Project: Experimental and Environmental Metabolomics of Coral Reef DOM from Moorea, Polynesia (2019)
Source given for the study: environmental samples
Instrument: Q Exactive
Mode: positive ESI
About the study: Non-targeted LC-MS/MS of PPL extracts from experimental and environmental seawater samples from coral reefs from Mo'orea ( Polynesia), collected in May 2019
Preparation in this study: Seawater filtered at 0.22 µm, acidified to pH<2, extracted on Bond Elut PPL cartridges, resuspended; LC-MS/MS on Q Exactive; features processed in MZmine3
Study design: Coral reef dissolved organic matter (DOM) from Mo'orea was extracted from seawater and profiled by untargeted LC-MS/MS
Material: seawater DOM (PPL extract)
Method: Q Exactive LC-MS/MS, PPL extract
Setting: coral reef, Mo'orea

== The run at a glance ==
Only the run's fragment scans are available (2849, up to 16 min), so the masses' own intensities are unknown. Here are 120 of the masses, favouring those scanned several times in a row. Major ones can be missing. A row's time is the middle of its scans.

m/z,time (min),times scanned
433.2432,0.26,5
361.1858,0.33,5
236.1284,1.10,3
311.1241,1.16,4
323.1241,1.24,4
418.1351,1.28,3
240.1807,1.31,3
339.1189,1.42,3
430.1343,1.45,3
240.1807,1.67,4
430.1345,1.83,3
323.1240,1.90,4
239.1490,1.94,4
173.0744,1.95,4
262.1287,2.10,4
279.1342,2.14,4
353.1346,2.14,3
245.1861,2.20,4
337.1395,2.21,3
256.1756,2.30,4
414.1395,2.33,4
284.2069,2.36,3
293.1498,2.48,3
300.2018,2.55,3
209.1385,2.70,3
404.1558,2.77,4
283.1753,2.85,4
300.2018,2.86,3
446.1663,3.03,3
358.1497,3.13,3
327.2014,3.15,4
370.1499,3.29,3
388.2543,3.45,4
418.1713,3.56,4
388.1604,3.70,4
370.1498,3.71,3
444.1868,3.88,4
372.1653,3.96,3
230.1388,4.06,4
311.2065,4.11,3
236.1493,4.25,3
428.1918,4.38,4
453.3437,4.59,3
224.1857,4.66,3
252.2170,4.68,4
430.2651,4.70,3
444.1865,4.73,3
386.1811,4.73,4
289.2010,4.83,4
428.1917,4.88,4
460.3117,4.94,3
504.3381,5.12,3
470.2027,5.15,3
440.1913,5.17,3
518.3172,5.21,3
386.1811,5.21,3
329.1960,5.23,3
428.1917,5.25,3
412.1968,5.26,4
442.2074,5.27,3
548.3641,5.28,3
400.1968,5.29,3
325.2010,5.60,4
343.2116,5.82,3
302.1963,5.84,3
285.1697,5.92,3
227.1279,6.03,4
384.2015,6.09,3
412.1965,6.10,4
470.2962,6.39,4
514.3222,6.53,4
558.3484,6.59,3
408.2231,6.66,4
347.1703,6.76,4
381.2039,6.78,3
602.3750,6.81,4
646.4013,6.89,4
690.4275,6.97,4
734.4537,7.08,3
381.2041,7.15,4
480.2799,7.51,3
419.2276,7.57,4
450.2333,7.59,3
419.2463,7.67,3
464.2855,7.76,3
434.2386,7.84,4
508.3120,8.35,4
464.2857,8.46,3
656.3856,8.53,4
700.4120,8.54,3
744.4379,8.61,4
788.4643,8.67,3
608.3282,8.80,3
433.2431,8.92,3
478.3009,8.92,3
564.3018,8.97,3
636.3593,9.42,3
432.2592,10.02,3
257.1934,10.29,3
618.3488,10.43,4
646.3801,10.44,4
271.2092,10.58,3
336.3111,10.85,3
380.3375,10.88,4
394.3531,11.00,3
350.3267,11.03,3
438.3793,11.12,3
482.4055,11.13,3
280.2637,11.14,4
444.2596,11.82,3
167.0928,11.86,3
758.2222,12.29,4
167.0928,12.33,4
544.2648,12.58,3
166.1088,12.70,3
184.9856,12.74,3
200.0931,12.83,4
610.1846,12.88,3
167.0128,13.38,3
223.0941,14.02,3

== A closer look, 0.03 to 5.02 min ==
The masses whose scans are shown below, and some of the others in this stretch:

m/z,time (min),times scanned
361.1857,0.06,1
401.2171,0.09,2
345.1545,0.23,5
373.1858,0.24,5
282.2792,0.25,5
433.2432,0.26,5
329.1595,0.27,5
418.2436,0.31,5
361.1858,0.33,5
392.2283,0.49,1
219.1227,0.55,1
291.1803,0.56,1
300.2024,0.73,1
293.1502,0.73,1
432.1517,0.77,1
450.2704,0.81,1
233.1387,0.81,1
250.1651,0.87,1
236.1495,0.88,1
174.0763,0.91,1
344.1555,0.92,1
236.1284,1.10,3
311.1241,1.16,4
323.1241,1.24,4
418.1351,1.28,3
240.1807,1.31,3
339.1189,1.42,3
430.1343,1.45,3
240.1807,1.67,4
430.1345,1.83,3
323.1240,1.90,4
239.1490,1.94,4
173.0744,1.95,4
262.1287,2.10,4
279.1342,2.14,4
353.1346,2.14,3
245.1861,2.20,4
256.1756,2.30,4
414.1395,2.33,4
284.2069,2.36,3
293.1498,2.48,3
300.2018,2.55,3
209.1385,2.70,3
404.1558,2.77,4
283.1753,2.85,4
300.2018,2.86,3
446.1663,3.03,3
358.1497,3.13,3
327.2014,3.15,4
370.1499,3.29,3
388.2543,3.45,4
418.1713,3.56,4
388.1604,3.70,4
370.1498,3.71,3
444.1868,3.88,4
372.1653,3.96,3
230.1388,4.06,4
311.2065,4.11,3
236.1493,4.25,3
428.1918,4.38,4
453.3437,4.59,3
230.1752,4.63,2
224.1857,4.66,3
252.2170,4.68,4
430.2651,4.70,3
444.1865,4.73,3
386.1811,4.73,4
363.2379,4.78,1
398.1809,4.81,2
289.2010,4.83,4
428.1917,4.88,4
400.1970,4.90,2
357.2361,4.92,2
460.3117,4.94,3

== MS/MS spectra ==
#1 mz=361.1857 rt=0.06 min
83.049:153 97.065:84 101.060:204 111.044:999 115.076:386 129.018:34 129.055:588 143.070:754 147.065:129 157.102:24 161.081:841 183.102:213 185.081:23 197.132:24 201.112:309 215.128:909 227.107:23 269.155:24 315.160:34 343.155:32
The ion is C17H29O8+. Confidence 1.00.
Assigned peaks:
m/z 215.128 C11H19O4+
m/z 201.112 C10H17O4+
m/z 183.102 C10H15O3+
m/z 161.081 C7H13O4+
m/z 147.065 C6H11O4+
m/z 143.070 C7H11O3+
m/z 129.055 C6H9O3+
m/z 115.076 C6H11O2+
m/z 111.044 C6H7O2+
m/z 101.060 C5H9O2+
m/z 97.065 C6H9O+
m/z 83.049 C5H7O+

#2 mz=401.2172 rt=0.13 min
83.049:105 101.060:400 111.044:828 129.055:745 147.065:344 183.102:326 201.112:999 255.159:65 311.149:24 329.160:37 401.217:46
The ion is C20H33O8+. Confidence 1.00. Likely class: Carboxylic acids and derivatives.
Assigned peaks:
m/z 401.217 C20H33O8+ (precursor)
m/z 255.159 C14H23O4+
m/z 201.112 C10H17O4+
m/z 183.102 C10H15O3+
m/z 147.065 C6H11O4+
m/z 129.055 C6H9O3+
m/z 111.044 C6H7O2+
m/z 101.060 C5H9O2+
m/z 83.049 C5H7O+

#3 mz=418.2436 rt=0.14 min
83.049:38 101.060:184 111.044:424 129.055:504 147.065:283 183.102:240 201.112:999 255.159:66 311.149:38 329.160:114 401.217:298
C20H32O8, [M+NH4]+: (AA-BD)2 cylic or an isomer (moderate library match). O=C1CCCCC(=O)OCCCCOC(=O)CCCCC(=O)OCCCCO1.
Assigned peaks:
m/z 401.217 C20H33O8+
m/z 255.159 C14H23O4+
m/z 201.112 C10H17O4+
m/z 183.102 C10H15O3+
m/z 147.065 C6H11O4+
m/z 129.055 C6H9O3+
m/z 111.044 C6H7O2+
m/z 101.060 C5H9O2+
m/z 83.049 C5H7O+

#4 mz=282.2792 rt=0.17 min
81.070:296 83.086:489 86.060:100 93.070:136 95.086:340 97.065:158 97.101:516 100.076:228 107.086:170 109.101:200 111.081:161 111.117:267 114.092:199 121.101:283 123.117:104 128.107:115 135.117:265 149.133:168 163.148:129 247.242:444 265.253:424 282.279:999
[M+H]+ of FA 18:1 amide, C18H35NO; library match, given at the level the spectrum supports. Belongs to fatty acid amide.
Assigned peaks:
m/z 282.279 C18H36NO+ (precursor)
m/z 265.253 C18H33O+
m/z 247.242 C18H31+
m/z 149.133 C11H17+
m/z 135.117 C10H15+
m/z 128.107 C7H14NO+
m/z 123.117 C9H15+
m/z 121.101 C9H13+
m/z 114.092 C6H12NO+
m/z 111.117 C8H15+
m/z 111.081 C7H11O+
m/z 109.101 C8H13+
m/z 107.086 C8H11+
m/z 100.076 C5H10NO+
m/z 97.101 C7H13+
m/z 97.065 C6H9O+
m/z 95.086 C7H11+
m/z 93.070 C7H9+
m/z 86.060 C4H8NO+
m/z 83.086 C6H11+
m/z 81.070 C6H9+

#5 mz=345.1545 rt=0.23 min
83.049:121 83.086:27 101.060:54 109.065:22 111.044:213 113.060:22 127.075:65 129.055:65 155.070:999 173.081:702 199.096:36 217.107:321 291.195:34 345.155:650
The ion is C16H25O8+. Confidence 0.99.
Assigned peaks:
m/z 345.155 C16H25O8+ (precursor)
m/z 217.107 C10H17O5+
m/z 173.081 C8H13O4+
m/z 155.070 C8H11O3+
m/z 129.055 C6H9O3+
m/z 127.075 C7H11O2+
m/z 111.044 C6H7O2+
m/z 101.060 C5H9O2+
m/z 83.049 C5H7O+

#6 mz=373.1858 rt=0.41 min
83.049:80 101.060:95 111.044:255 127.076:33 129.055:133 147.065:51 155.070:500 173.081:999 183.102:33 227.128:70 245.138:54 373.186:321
The ion is C18H29O8+. Confidence 0.92.
Assigned peaks:
m/z 373.186 C18H29O8+ (precursor)
m/z 245.138 C12H21O5+
m/z 227.128 C12H19O4+
m/z 173.081 C8H13O4+
m/z 155.070 C8H11O3+
m/z 147.065 C6H11O4+
m/z 129.055 C6H9O3+
m/z 111.044 C6H7O2+
m/z 101.060 C5H9O2+
m/z 83.049 C5H7O+

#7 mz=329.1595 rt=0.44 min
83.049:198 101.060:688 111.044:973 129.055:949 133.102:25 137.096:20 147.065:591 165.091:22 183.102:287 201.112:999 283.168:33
The ion is C16H25O7+. Confidence 0.99.
Assigned peaks:
m/z 201.112 C10H17O4+
m/z 183.102 C10H15O3+
m/z 147.065 C6H11O4+
m/z 129.055 C6H9O3+
m/z 111.044 C6H7O2+
m/z 101.060 C5H9O2+
m/z 83.049 C5H7O+
Ranked candidates for C16H26O8 [M+H-H2O]+:
6-[4-(5-carboxypentanoyloxy)butoxy]-6-oxohexanoic acid, O=C(O)CCCCC(=O)OCCCCOC(=O)CCCCC(=O)O 17%
6-[3-(5-carboxypentanoyloxy)butoxy]-6-oxohexanoic acid, CC(CCOC(=O)CCCCC(=O)O)OC(=O)CCCCC(=O)O 12%
CC(COC(=O)CCCCC(=O)O)COC(=O)CCCCC(=O)O 12%
something else 59%

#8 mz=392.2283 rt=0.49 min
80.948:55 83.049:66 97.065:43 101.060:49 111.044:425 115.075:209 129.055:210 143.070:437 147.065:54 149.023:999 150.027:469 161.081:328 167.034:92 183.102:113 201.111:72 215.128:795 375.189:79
Ion C18H34NO8+, likely [M+NH4]+ of C18H30O8; structure open. Confidence 0.99.
Assigned peaks:
m/z 215.128 C11H19O4+
m/z 201.111 C10H17O4+
m/z 183.102 C10H15O3+
m/z 167.034 C8H7O4+
m/z 161.081 C7H13O4+
m/z 149.023 C8H5O3+
m/z 147.065 C6H11O4+
m/z 143.070 C7H11O3+
m/z 129.055 C6H9O3+
m/z 115.075 C6H11O2+
m/z 111.044 C6H7O2+
m/z 101.060 C5H9O2+
m/z 97.065 C6H9O+
m/z 83.049 C5H7O+
Ranked candidates for C18H30O8 [M+NH4]+:
COC(=O)CCCCC(=O)OCCCCOC(=O)CCCCC(=O)OC 23%
something else 77%

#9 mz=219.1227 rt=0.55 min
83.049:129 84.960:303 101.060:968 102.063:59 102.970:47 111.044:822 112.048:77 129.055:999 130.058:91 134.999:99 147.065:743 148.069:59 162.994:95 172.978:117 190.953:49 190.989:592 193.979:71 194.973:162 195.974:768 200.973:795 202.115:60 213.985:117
Ion C10H19O5+, likely [M+H]+ of C10H18O5; structure open. Confidence 0.98.
Assigned peaks:
m/z 147.065 C6H11O4+
m/z 129.055 C6H9O3+
m/z 111.044 C6H7O2+
m/z 101.060 C5H9O2+
m/z 83.049 C5H7O+
Ranked candidates for C10H18O5 [M+H]+:
6-(2-hydroxybutoxy)-6-oxohexanoic acid, CCC(O)COC(=O)CCCCC(=O)O 23%
6-(1-hydroxybutan-2-yloxy)-6-oxohexanoic acid, CCC(CO)OC(=O)CCCCC(=O)O 4%
6-(3-hydroxybutoxy)-6-oxohexanoic acid, CC(O)CCOC(=O)CCCCC(=O)O 4%
AA-BD linear, O=C(O)CCCCC(=O)OCCCCO 3%
something else 66%

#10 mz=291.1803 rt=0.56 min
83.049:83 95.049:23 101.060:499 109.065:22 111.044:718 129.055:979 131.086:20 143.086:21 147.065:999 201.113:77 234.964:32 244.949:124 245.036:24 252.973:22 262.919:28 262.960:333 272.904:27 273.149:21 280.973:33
Ion C14H27O6+, likely [M+H]+ of C14H26O6; structure open. Confidence 0.98. Likely class: Fatty Acyls.
Assigned peaks:
m/z 201.113 C10H17O4+
m/z 147.065 C6H11O4+
m/z 129.055 C6H9O3+
m/z 111.044 C6H7O2+
m/z 101.060 C5H9O2+
m/z 83.049 C5H7O+

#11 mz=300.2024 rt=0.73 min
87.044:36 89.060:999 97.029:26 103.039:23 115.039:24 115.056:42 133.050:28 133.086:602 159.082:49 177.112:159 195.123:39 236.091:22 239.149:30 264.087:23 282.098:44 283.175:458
C12H26O7, seen as [M+NH4]+; assigned to Hexaethylene glycol, OCCOCCOCCOCCOCCOCCO. Confidence 0.94. Likely class: Organooxygen compounds.
Assigned peaks:
m/z 283.175 C12H27O7+
m/z 133.086 C6H13O3+ from *CCOCCOCCO
m/z 89.060 C4H9O2+ from *CCOCCO
Ranked candidates for C12H26O7 [M+NH4]+:
Hexaethylene glycol, OCCOCCOCCOCCOCCOCCO 94%
something else 6%

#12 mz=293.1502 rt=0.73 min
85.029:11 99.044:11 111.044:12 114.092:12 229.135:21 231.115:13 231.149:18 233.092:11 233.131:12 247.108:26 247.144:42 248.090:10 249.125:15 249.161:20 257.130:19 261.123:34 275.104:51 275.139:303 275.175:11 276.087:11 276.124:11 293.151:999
The ion is C15H21N2O4+. Confidence 1.00.
Assigned peaks:
m/z 293.151 C15H21N2O4+ (precursor)
m/z 275.139 C15H19N2O3+
m/z 261.123 C14H17N2O3+
m/z 249.161 C14H21N2O2+
m/z 247.144 C14H19N2O2+
m/z 247.108 C13H15N2O3+
m/z 231.149 C14H19N2O+

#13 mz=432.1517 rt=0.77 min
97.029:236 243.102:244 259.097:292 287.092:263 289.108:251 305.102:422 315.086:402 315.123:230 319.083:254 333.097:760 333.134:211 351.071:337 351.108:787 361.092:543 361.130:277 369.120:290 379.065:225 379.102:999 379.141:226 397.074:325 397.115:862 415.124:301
Ion C18H26NO11+, likely [M+NH4]+ of C18H22O11; structure open. Confidence 0.95.
Assigned peaks:
m/z 415.124 C18H23O11+
m/z 379.102 C18H19O9+
m/z 361.092 C18H17O8+
m/z 351.108 C17H19O8+
m/z 351.071 C16H15O9+
m/z 333.097 C17H17O7+
m/z 315.086 C17H15O6+
m/z 305.102 C16H17O6+
m/z 289.108 C16H17O5+
m/z 287.092 C16H15O5+
m/z 259.097 C15H15O4+
m/z 243.102 C15H15O3+
m/z 97.029 C5H5O2+

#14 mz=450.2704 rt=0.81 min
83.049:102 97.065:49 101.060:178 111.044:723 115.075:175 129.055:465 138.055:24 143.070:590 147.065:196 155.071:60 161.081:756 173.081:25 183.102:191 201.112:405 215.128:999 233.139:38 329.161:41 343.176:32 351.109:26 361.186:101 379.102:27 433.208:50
Ion C21H40NO9+, likely [M+NH4]+ of C21H36O9; structure open. Confidence 0.98.
Assigned peaks:
m/z 361.186 C17H29O8+
m/z 215.128 C11H19O4+
m/z 201.112 C10H17O4+
m/z 183.102 C10H15O3+
m/z 161.081 C7H13O4+
m/z 155.071 C8H11O3+
m/z 147.065 C6H11O4+
m/z 143.070 C7H11O3+
m/z 129.055 C6H9O3+
m/z 115.075 C6H11O2+
m/z 111.044 C6H7O2+
m/z 101.060 C5H9O2+
m/z 97.065 C6H9O+
m/z 83.049 C5H7O+

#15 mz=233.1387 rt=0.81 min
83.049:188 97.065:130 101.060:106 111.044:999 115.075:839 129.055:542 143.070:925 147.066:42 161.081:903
Ion C11H21O5+, likely [M+H]+ of C11H20O5; structure open. Confidence 1.00.
Assigned peaks:
m/z 161.081 C7H13O4+
m/z 147.066 C6H11O4+
m/z 143.070 C7H11O3+
m/z 129.055 C6H9O3+
m/z 115.075 C6H11O2+
m/z 111.044 C6H7O2+
m/z 101.060 C5H9O2+
m/z 97.065 C6H9O+
m/z 83.049 C5H7O+
Ranked candidates for C11H20O5 [M+H]+:
6-O-(4-hydroxybutyl) 1-O-methyl hexanedioate, COC(=O)CCCCC(=O)OCCCCO 15%
7-(4-hydroxybutoxy)-7-oxoheptanoic acid, O=C(O)CCCCCC(=O)OCCCCO 15%
neopentyl glycol adipate, CC(C)(CO)COC(=O)CCCCC(=O)O 3%
something else 67%

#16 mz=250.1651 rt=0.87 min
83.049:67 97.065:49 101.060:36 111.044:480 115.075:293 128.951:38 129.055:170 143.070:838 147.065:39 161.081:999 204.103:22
Ion C11H24NO5+, likely [M+NH4]+ of C11H20O5; structure open. Confidence 0.99.
Assigned peaks:
m/z 161.081 C7H13O4+
m/z 129.055 C6H9O3+
m/z 115.075 C6H11O2+
m/z 111.044 C6H7O2+
m/z 97.065 C6H9O+
m/z 83.049 C5H7O+
Ranked candidates for C11H20O5 [M+NH4]+:
7-(4-hydroxybutoxy)-7-oxoheptanoic acid, O=C(O)CCCCCC(=O)OCCCCO 11%
6-O-(4-hydroxybutyl) 1-O-methyl hexanedioate, COC(=O)CCCCC(=O)OCCCCO 8%
something else 81%

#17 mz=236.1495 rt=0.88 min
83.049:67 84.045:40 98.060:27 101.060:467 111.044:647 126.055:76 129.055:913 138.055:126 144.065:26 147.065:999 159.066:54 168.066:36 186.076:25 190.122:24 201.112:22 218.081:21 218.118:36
Ion C10H22NO5+, likely [M+NH4]+ of C10H18O5; structure open. Confidence 0.96.
Assigned peaks:
m/z 159.066 C7H11O4+
m/z 147.065 C6H11O4+
m/z 129.055 C6H9O3+
m/z 111.044 C6H7O2+
m/z 101.060 C5H9O2+
m/z 83.049 C5H7O+
Ranked candidates for C10H18O5 [M+NH4]+:
AA-BD linear, O=C(O)CCCCC(=O)OCCCCO 14%
something else 86%

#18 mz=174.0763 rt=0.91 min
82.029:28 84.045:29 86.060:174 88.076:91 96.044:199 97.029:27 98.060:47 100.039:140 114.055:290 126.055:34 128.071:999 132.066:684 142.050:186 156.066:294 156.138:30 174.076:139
Ion C7H12NO4+, likely [M+H]+ of C7H11NO4; structure open. Confidence 1.00. Likely class: Carboxylic acids and derivatives.
Assigned peaks:
m/z 174.076 C7H12NO4+ (precursor)
m/z 156.066 C7H10NO3+
m/z 142.050 C6H8NO3+
m/z 132.066 C5H10NO3+
m/z 128.071 C6H10NO2+
m/z 114.055 C5H8NO2+
m/z 100.039 C4H6NO2+
m/z 98.060 C5H8NO+
m/z 96.044 C5H6NO+
m/z 88.076 C4H10NO+
m/z 86.060 C4H8NO+

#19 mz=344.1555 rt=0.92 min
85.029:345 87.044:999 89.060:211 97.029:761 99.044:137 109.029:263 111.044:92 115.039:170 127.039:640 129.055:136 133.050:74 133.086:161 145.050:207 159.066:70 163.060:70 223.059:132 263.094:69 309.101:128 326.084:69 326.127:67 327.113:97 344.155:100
Ion C12H26NO10+, likely [M+NH4]+ of C12H22O10; structure open. Confidence 0.97. Likely class: Organooxygen compounds.
Assigned peaks:
m/z 344.155 C12H26NO10+ (precursor)
m/z 163.060 C6H11O5+
m/z 159.066 C7H11O4+
m/z 145.050 C6H9O4+
m/z 133.086 C6H13O3+
m/z 133.050 C5H9O4+
m/z 129.055 C6H9O3+
m/z 127.039 C6H7O3+
m/z 115.039 C5H7O3+
m/z 111.044 C6H7O2+
m/z 109.029 C6H5O2+
m/z 99.044 C5H7O2+
m/z 97.029 C5H5O2+
m/z 89.060 C4H9O2+
m/z 87.044 C4H7O2+
m/z 85.029 C4H5O2+

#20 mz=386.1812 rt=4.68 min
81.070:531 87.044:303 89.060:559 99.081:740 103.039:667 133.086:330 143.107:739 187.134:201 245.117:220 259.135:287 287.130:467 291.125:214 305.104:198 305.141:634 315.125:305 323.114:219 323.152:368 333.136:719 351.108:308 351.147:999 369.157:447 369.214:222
The ion is C18H28NO8+. A better scan would help confirm this.

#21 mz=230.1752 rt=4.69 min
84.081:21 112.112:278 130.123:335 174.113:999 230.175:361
Likely Icaridin, CCC(C)OC(=O)N1CCCCC1CCO (C12H23NO3, [M+H]+). Confidence 0.81. Likely class: Piperidines.
Assigned peaks:
m/z 230.175 C12H24NO3+ (precursor)
m/z 174.113 C8H16NO3+ from *OC(=O)N1CCCCC1CCO
m/z 130.123 C7H16NO+ from *N1CCCCC1CCO
m/z 112.112 C7H14N+
Ranked candidates for C12H23NO3 [M+H]+:
Icaridin, CCC(C)OC(=O)N1CCCCC1CCO 81%
something else 19%

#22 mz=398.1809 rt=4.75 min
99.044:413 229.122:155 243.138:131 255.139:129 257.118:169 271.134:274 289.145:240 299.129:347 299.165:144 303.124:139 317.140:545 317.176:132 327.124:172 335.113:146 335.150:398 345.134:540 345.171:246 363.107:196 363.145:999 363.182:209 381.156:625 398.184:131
Ion C19H28NO8+, likely [M+NH4]+ of C19H24O8; structure open.

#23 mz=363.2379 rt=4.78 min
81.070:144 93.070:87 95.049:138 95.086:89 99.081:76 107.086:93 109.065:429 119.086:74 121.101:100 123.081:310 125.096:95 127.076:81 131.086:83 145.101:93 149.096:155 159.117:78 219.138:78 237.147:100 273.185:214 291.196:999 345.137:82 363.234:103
Ion C18H35O7+, likely [M+H]+ of C18H34O7; structure open. Confidence 0.82.
Assigned peaks:
m/z 363.234 C18H35O7+ (precursor)
m/z 291.196 C18H27O3+
m/z 273.185 C18H25O2+
m/z 159.117 C12H15+
m/z 149.096 C10H13O+
m/z 145.101 C11H13+
m/z 131.086 C10H11+
m/z 127.076 C7H11O2+
m/z 125.096 C8H13O+
m/z 123.081 C8H11O+
m/z 121.101 C9H13+
m/z 119.086 C9H11+
m/z 109.065 C7H9O+
m/z 107.086 C8H11+
m/z 99.081 C6H11O+
m/z 95.086 C7H11+
m/z 95.049 C6H7O+
m/z 93.070 C7H9+
m/z 81.070 C6H9+

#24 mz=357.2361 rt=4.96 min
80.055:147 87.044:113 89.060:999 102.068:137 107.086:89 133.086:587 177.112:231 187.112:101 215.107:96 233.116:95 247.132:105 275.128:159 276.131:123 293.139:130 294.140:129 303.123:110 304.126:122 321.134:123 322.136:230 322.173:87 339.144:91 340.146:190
Small ions: 133.086 C6H13O3+, 107.086 C8H11+, 89.060 C4H9O2+, 87.044 C4H7O2+. No confident formula. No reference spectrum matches.

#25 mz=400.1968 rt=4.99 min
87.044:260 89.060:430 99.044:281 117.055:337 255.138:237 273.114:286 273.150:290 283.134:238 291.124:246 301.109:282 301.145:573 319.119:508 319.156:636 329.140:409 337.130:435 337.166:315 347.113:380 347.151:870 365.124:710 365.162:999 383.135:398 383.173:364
Ion C19H30NO8+, likely [M+NH4]+ of C19H26O8; structure open.

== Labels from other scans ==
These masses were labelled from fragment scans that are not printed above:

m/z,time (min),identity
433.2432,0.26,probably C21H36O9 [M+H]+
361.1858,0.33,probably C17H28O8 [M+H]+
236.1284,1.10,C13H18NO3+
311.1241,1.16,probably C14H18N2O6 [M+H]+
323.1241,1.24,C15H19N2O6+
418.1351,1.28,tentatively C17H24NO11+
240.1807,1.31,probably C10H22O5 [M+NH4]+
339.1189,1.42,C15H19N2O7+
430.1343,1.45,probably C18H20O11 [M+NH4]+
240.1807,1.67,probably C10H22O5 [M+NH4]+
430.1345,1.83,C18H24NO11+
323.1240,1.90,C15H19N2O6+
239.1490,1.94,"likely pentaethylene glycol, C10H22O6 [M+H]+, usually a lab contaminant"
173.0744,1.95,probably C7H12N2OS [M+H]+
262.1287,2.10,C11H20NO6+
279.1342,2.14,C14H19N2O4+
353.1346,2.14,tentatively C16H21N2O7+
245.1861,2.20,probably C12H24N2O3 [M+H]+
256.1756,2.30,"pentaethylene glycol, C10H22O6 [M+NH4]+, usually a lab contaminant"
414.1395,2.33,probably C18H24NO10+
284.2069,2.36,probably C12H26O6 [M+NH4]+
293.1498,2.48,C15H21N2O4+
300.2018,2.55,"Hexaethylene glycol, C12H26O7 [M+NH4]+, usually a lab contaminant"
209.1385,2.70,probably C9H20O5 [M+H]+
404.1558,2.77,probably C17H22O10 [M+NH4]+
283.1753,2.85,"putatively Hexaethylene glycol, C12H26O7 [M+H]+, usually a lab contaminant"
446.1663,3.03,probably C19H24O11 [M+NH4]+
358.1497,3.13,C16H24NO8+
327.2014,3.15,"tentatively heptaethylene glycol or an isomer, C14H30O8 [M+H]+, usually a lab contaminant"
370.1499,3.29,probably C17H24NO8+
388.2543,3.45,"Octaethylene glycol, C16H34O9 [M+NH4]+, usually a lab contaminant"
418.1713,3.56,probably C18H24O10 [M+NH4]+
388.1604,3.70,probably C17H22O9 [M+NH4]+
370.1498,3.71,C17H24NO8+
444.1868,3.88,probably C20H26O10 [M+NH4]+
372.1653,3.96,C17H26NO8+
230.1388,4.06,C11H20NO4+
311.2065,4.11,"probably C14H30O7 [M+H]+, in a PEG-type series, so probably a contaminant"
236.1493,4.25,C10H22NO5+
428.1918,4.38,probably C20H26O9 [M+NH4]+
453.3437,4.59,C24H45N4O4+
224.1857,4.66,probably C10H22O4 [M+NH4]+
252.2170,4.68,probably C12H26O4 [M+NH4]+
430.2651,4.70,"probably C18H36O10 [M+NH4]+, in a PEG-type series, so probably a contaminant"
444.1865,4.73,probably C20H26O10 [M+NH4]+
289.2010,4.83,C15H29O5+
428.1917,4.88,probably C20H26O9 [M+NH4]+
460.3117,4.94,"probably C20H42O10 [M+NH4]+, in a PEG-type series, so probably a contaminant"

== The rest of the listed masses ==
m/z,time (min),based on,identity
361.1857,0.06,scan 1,C17H29O8+
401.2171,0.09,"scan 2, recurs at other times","C20H33O8+ (perhaps background, or a peak's tail)"
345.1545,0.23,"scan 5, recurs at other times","C16H25O8+ (perhaps background, or a peak's tail)"
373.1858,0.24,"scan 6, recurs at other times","C18H29O8+ (perhaps background, or a peak's tail)"
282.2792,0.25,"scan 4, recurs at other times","putatively FA 18:1 amide, C18H35NO [M+H]+, usually a lab contaminant (perhaps background, or a peak's tail)"
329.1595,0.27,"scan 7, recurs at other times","C16H25O7+ (perhaps background, or a peak's tail)"
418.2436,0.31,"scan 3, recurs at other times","tentatively (AA-BD)2 cylic or an isomer, C20H32O8 [M+NH4]+, usually a lab contaminant (perhaps background, or a peak's tail)"
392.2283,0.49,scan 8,probably C18H30O8 [M+NH4]+
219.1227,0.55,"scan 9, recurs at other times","probably C10H18O5 [M+H]+ (perhaps background, or a peak's tail)"
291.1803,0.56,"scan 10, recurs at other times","probably C14H26O6 [M+H]+ (perhaps background, or a peak's tail)"
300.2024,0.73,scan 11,"Hexaethylene glycol, C12H26O7 [M+NH4]+, usually a lab contaminant"
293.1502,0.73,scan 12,C15H21N2O4+
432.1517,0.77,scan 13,probably C18H22O11 [M+NH4]+
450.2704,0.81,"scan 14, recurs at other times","probably C21H36O9 [M+NH4]+ (perhaps background, or a peak's tail)"
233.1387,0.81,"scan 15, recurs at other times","probably C11H20O5 [M+H]+ (perhaps background, or a peak's tail)"
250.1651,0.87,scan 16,probably C11H20O5 [M+NH4]+
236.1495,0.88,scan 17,probably C10H18O5 [M+NH4]+
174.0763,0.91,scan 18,probably C7H11NO4 [M+H]+
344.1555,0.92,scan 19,probably C12H22O10 [M+NH4]+
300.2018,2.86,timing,"probably [M+NH4]+ of the molecule that gives 283.1753 (putatively Hexaethylene glycol), usually a lab contaminant"
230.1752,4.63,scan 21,"likely Icaridin, C12H23NO3 [M+H]+"
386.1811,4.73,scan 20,probably C18H28NO8+
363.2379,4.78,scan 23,probably C18H34O7 [M+H]+
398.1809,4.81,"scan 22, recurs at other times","probably C19H24O8 [M+NH4]+ (perhaps background, or a peak's tail)"
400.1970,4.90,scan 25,probably C19H26O8 [M+NH4]+
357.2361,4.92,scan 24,unknown

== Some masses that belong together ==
- At 2.85 min, 2 masses probably come from one molecule, putatively Hexaethylene glycol (C12H26O7), usually a lab contaminant: 283.1753 [M+H]+ and 300.2018 [M+NH4]+.